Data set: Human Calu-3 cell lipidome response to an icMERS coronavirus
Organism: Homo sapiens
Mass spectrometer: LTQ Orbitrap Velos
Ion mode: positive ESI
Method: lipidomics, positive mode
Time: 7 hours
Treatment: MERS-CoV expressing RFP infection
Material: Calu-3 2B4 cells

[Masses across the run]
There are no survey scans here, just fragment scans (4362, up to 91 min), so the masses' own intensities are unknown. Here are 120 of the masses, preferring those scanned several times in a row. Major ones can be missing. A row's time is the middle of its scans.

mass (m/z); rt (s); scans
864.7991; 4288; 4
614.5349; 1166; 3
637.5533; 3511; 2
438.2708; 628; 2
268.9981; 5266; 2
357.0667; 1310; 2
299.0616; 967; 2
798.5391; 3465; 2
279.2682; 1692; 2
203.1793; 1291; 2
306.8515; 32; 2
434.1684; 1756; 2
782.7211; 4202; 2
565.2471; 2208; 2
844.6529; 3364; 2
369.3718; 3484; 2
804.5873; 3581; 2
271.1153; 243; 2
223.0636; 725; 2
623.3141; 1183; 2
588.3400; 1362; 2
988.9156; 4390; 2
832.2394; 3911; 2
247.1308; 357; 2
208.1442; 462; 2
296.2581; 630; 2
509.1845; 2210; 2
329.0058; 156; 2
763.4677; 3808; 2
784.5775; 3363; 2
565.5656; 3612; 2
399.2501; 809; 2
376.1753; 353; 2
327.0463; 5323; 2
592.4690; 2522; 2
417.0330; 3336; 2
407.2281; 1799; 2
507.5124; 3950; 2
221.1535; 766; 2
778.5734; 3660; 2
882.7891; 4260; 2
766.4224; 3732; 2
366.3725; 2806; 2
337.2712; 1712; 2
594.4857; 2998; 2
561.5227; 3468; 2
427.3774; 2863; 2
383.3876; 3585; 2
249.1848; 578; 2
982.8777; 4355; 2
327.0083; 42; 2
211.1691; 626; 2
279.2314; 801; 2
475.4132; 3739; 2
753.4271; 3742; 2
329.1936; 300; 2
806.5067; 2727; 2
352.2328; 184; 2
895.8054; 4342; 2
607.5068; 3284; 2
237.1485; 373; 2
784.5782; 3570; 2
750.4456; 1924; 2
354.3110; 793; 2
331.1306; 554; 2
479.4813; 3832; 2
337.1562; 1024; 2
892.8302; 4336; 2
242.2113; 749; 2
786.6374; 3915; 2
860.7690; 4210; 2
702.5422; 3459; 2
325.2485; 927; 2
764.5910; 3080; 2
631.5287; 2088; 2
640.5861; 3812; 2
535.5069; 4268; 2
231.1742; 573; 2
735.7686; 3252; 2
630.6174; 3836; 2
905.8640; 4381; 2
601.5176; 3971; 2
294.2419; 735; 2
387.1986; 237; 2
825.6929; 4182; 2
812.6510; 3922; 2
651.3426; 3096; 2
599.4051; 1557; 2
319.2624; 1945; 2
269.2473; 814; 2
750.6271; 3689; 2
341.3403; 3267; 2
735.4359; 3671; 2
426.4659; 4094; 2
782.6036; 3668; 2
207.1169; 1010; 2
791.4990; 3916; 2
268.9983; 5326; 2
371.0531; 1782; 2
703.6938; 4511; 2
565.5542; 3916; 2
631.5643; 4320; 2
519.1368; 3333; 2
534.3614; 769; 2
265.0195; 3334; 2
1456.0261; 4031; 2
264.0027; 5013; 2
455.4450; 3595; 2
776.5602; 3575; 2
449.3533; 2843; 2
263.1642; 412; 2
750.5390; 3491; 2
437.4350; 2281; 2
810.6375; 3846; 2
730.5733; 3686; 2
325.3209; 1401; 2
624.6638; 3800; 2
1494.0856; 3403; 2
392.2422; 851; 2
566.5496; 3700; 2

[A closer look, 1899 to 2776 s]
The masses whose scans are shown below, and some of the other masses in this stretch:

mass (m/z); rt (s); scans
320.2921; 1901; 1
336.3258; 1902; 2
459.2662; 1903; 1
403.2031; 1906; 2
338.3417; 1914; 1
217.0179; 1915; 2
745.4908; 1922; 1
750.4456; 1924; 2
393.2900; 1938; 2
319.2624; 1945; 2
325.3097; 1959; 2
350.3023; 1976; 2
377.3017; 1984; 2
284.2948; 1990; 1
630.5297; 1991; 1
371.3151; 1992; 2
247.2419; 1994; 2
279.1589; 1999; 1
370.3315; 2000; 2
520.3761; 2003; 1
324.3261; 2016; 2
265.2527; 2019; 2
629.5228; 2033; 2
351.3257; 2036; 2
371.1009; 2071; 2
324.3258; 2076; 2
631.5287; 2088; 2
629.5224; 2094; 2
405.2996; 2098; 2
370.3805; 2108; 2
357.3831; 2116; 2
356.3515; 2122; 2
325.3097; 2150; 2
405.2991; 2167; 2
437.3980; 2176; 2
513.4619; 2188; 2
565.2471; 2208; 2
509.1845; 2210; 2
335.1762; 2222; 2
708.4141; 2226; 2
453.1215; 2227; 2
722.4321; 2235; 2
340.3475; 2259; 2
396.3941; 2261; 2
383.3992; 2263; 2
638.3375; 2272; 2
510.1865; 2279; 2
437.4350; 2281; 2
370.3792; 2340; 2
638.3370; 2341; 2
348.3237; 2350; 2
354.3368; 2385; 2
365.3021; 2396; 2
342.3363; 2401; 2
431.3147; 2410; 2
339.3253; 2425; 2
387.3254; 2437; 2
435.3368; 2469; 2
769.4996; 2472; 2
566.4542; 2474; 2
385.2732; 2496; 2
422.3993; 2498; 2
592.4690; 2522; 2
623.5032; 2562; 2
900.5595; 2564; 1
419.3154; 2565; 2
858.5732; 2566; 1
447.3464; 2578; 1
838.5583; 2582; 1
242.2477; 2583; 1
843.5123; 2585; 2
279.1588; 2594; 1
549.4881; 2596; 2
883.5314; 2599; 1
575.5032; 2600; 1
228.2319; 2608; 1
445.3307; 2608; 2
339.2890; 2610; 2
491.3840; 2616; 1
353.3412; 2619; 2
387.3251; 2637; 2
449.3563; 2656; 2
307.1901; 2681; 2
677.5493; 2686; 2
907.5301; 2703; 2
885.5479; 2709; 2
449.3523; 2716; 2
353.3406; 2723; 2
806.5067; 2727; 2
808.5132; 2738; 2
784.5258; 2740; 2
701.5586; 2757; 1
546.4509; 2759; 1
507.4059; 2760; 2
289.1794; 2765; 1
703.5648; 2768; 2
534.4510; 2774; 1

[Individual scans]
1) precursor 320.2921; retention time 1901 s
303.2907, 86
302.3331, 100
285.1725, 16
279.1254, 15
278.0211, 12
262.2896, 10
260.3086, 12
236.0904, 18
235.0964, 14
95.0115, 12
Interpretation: Tentative composition C19H39NNaO+. Another ion of the same compound would help confirm this.

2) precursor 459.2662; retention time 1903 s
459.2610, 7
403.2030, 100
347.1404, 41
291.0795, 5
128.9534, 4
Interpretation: Tentative composition C27H40O4P+.

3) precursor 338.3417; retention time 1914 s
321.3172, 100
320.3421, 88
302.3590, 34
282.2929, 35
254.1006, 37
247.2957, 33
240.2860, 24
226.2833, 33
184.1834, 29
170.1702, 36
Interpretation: Tentative composition C22H44NO+. This scan alone may not settle the call.

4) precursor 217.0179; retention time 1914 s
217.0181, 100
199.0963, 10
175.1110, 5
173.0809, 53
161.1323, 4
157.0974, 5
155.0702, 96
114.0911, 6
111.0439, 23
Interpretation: Low-mass fragments fit 111.0439 C6H7O2+.

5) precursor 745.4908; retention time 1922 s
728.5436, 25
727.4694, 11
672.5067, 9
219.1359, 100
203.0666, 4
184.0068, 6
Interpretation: Tentative composition C44H65N4O6+. Another ion of the same compound would help confirm this.

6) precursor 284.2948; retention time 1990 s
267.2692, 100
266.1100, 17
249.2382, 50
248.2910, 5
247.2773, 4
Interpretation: Ion formula C18H38NO+; adduct and structure open.

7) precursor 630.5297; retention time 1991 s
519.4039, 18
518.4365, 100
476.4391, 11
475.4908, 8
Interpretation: Likely inorganic or metal-containing ion. This scan alone may not settle the call.

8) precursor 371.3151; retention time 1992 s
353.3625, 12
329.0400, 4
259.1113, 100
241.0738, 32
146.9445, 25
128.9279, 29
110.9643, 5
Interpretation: Ion formula C22H43O4+; adduct and structure open. This scan alone may not settle the call. Some main peaks are unassigned, so the spectrum may be mixed.

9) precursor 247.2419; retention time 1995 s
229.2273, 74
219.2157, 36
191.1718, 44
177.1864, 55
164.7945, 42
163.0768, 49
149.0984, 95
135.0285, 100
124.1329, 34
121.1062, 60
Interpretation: Ion formula C18H31+; adduct and structure open. This scan alone may not settle the call. Some main peaks are unassigned, so the spectrum may be mixed.

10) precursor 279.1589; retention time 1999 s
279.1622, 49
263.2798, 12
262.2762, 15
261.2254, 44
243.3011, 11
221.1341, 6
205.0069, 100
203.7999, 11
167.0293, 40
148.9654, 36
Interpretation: Ion formula C16H23O4+; adduct and structure open. This scan alone may not settle the call. Some main peaks are unassigned, so the spectrum may be mixed.

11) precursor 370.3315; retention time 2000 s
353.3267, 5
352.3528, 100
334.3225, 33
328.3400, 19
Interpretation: Ion formula C22H44NO3+; adduct and structure open. This scan alone may not settle the call. Some main peaks are unassigned, so the spectrum may be mixed.

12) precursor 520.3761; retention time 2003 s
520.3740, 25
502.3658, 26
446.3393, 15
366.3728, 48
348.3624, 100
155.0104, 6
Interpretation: Probably LPC O-19:2, C27H54NO6P, as [M+H]+.

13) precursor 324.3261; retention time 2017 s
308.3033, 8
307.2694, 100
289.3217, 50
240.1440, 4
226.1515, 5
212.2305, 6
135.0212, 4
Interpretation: Tentative composition C21H42NO+. This scan alone may not settle the call. Some main peaks are unassigned, so the spectrum may be mixed.

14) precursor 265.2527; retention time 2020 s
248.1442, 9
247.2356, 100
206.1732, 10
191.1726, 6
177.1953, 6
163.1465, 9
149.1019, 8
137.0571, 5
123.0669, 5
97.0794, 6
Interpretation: Tentative composition C18H33O+. Some main peaks are unassigned, so the spectrum may be mixed.

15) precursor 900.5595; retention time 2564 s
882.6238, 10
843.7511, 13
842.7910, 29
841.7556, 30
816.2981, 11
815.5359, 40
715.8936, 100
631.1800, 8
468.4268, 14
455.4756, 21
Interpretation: Tentative composition C47H83NO13P+. Another ion of the same compound would help confirm this. Some main peaks are unassigned, so the spectrum may be mixed.

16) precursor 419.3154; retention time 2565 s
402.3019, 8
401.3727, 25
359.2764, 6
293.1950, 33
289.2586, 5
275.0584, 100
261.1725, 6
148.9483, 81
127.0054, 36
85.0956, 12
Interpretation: Ion formula C26H43O4+; adduct and structure open. This scan alone may not settle the call. Some main peaks are unassigned, so the spectrum may be mixed.

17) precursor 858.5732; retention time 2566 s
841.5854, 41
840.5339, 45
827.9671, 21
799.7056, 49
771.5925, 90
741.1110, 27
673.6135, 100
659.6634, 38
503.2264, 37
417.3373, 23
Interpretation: Tentative composition C48H81N3O8P+. Another ion of the same compound would help confirm this.

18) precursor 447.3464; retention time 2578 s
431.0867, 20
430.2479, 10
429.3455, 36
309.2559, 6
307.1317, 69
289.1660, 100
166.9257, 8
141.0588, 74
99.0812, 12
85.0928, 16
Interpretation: Tentative composition C28H47O4+. Some main peaks are unassigned, so the spectrum may be mixed.

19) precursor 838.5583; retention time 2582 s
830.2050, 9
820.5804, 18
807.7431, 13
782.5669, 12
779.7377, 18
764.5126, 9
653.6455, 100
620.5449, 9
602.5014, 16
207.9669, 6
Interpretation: Tentative composition C46H81NO10P+. Some main peaks are unassigned, so the spectrum may be mixed.

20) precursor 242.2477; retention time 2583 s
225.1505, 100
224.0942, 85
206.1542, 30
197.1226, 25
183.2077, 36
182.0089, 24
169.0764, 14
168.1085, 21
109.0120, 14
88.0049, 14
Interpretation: Tentative composition C15H32NO+. This scan alone may not settle the call. Some main peaks are unassigned, so the spectrum may be mixed.

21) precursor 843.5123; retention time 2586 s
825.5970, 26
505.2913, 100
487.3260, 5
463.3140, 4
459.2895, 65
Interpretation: Ion C46H77NaO10P+, likely [M+Na]+ of C46H77O10P; structure open. Likely class: Glycerophospholipids. This scan alone may not settle the call.

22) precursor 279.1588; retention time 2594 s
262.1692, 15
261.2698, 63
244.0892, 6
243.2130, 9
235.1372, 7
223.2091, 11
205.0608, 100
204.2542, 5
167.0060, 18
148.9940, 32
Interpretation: Ion formula C16H23O4+; adduct and structure open. This scan alone may not settle the call. Some main peaks are unassigned, so the spectrum may be mixed.

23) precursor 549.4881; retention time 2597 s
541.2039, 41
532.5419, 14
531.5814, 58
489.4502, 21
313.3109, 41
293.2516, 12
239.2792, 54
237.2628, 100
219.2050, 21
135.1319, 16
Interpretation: Tentative composition C35H65O4+. This scan alone may not settle the call.

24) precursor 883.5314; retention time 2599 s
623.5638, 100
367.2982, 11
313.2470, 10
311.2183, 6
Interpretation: Ion formula C47H80O13P+; adduct and structure open. This scan alone may not settle the call.

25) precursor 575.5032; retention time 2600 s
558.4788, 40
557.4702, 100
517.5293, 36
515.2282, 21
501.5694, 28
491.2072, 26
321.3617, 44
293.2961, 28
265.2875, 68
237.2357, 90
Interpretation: Tentative composition C37H67O4+. This scan alone may not settle the call.

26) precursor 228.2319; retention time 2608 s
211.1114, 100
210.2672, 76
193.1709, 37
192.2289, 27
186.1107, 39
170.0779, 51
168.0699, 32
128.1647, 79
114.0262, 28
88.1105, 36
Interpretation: Tentative composition C14H30NO+.

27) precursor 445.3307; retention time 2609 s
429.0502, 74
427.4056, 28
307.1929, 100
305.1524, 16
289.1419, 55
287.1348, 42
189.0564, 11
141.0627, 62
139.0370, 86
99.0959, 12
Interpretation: Tentative composition C28H45O4+. This scan alone may not settle the call. Some main peaks are unassigned, so the spectrum may be mixed.

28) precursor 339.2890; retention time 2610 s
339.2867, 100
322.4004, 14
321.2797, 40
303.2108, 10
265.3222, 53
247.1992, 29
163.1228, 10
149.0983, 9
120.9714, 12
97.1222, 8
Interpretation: Mass differences fit H2O to 321.2797.

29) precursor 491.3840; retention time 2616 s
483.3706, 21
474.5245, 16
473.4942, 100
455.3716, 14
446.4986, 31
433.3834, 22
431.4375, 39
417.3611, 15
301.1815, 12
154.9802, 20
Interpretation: Tentative composition C29H51N2O4+. This scan alone may not settle the call. Some main peaks are unassigned, so the spectrum may be mixed.

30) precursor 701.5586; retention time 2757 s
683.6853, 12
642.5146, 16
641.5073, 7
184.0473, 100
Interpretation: Tentative composition C39H78N2O6P+. This scan alone may not settle the call.

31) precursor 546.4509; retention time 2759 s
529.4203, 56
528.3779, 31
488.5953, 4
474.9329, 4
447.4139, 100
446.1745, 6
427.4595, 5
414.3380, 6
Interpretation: Tentative composition C34H60NO4+. Some main peaks are unassigned, so the spectrum may be mixed.

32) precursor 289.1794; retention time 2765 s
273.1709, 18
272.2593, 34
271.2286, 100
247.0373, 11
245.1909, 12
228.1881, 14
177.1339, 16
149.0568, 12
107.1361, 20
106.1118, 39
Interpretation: Tentative composition C18H25O3+. Some main peaks are unassigned, so the spectrum may be mixed.

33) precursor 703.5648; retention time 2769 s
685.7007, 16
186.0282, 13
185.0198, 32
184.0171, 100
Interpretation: Tentative composition C39H78N2O6P+. The selected precursor is its M+2 isotope peak.

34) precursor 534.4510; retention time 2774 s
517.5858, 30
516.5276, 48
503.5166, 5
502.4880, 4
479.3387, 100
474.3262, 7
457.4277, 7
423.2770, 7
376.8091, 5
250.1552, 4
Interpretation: Ion formula C33H60NO4+; adduct and structure open. This scan alone may not settle the call. Some main peaks are unassigned, so the spectrum may be mixed.

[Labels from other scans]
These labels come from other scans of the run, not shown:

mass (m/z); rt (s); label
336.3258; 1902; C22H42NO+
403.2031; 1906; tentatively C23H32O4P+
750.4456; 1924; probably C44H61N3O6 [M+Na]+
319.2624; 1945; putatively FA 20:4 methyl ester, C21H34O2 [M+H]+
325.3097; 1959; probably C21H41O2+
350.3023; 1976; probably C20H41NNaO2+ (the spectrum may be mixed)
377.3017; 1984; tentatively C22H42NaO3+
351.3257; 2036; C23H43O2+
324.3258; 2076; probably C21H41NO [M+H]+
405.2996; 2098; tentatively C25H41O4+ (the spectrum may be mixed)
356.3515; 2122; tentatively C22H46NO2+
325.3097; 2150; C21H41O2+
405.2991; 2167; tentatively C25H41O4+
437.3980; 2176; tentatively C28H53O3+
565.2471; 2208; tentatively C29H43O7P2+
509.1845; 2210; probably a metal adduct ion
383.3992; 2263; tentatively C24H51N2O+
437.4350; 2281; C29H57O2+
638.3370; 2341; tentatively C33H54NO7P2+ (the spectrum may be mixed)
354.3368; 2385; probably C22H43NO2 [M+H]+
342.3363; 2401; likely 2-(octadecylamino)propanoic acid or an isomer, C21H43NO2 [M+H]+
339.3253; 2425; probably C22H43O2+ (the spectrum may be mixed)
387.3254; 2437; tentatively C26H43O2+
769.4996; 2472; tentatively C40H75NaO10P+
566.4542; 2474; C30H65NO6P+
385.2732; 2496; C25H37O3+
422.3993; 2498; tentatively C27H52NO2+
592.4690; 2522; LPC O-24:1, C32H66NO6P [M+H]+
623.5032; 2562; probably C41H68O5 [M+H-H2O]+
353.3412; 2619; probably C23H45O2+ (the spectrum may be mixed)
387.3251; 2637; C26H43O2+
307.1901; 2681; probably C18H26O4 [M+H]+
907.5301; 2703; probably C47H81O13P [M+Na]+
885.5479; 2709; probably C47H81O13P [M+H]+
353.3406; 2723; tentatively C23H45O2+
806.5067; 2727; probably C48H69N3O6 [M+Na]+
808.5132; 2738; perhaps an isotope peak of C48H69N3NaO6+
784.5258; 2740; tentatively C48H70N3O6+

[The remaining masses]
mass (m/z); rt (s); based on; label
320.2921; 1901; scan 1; tentatively C19H39NNaO+
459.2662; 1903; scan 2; tentatively C27H40O4P+
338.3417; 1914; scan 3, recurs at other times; tentatively C22H44NO+ (perhaps background, or a peak's tail)
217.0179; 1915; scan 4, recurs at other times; unlabelled (perhaps background, or a peak's tail)
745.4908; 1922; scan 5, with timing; probably [M+NH4]+ of the molecule that gives 750.4456 (C44H61N3O6)
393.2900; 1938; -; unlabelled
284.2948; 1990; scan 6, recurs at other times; C18H38NO+ (perhaps background, or a peak's tail)
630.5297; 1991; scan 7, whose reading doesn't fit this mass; unlabelled
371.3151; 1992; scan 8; probably C22H43O4+ (the spectrum may be mixed)
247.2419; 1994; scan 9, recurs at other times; probably C18H31+ (the spectrum may be mixed) (perhaps background, or a peak's tail)
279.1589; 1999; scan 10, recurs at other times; probably C16H23O4+ (the spectrum may be mixed) (perhaps background, or a peak's tail)
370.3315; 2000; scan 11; probably C22H44NO3+ (the spectrum may be mixed)
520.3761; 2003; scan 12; likely LPC O-19:2, C27H54NO6P [M+H]+
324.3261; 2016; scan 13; tentatively C21H42NO+ (the spectrum may be mixed)
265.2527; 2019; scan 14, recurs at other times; tentatively C18H33O+ (the spectrum may be mixed) (perhaps background, or a peak's tail)
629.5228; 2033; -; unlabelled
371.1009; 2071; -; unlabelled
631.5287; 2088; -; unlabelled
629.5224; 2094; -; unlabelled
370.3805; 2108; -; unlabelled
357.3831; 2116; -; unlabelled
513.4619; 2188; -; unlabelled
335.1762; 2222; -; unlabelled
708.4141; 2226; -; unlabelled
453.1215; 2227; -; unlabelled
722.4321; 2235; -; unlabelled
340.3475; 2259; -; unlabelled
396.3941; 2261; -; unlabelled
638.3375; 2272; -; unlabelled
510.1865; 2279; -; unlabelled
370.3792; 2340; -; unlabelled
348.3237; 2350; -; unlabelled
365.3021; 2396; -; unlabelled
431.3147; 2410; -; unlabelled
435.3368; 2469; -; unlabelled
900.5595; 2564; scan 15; tentatively C47H83NO13P+ (the spectrum may be mixed)
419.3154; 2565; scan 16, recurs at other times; probably C26H43O4+ (the spectrum may be mixed) (perhaps background, or a peak's tail)
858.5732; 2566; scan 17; tentatively C48H81N3O8P+
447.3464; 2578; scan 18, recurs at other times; tentatively C28H47O4+ (the spectrum may be mixed) (perhaps background, or a peak's tail)
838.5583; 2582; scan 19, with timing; probably [M+NH4]+ of the molecule that gives 843.5123 (C46H77O10P)
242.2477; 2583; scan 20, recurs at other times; tentatively C15H32NO+ (the spectrum may be mixed) (perhaps background, or a peak's tail)
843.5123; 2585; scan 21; probably C46H77O10P [M+Na]+
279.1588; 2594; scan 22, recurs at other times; probably C16H23O4+ (the spectrum may be mixed) (perhaps background, or a peak's tail)
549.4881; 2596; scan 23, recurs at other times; tentatively C35H65O4+ (perhaps background, or a peak's tail)
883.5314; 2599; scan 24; probably C47H80O13P+
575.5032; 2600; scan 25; tentatively C37H67O4+
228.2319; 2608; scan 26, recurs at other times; tentatively C14H30NO+ (perhaps background, or a peak's tail)
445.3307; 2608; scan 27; tentatively C28H45O4+ (the spectrum may be mixed)
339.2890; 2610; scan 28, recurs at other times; unlabelled (perhaps background, or a peak's tail)
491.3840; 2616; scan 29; tentatively C29H51N2O4+ (the spectrum may be mixed)
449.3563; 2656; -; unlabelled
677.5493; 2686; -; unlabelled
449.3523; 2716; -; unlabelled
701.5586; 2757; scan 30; tentatively C39H78N2O6P+
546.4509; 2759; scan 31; tentatively C34H60NO4+ (the spectrum may be mixed)
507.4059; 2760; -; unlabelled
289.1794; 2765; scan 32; tentatively C18H25O3+ (the spectrum may be mixed)
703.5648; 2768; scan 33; perhaps an isotope peak of C39H78N2O6P+
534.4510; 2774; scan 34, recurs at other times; probably C33H60NO4+ (the spectrum may be mixed) (perhaps background, or a peak's tail)

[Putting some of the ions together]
- At 1924 s, 2 masses probably come from one molecule, C44H61N3O6: 750.4456 [M+Na]+ and 745.4908 [M+NH4]+.
- At 2585 s, 2 masses probably come from one molecule, C46H77O10P: 843.5123 [M+Na]+ and 838.5583 [M+NH4]+.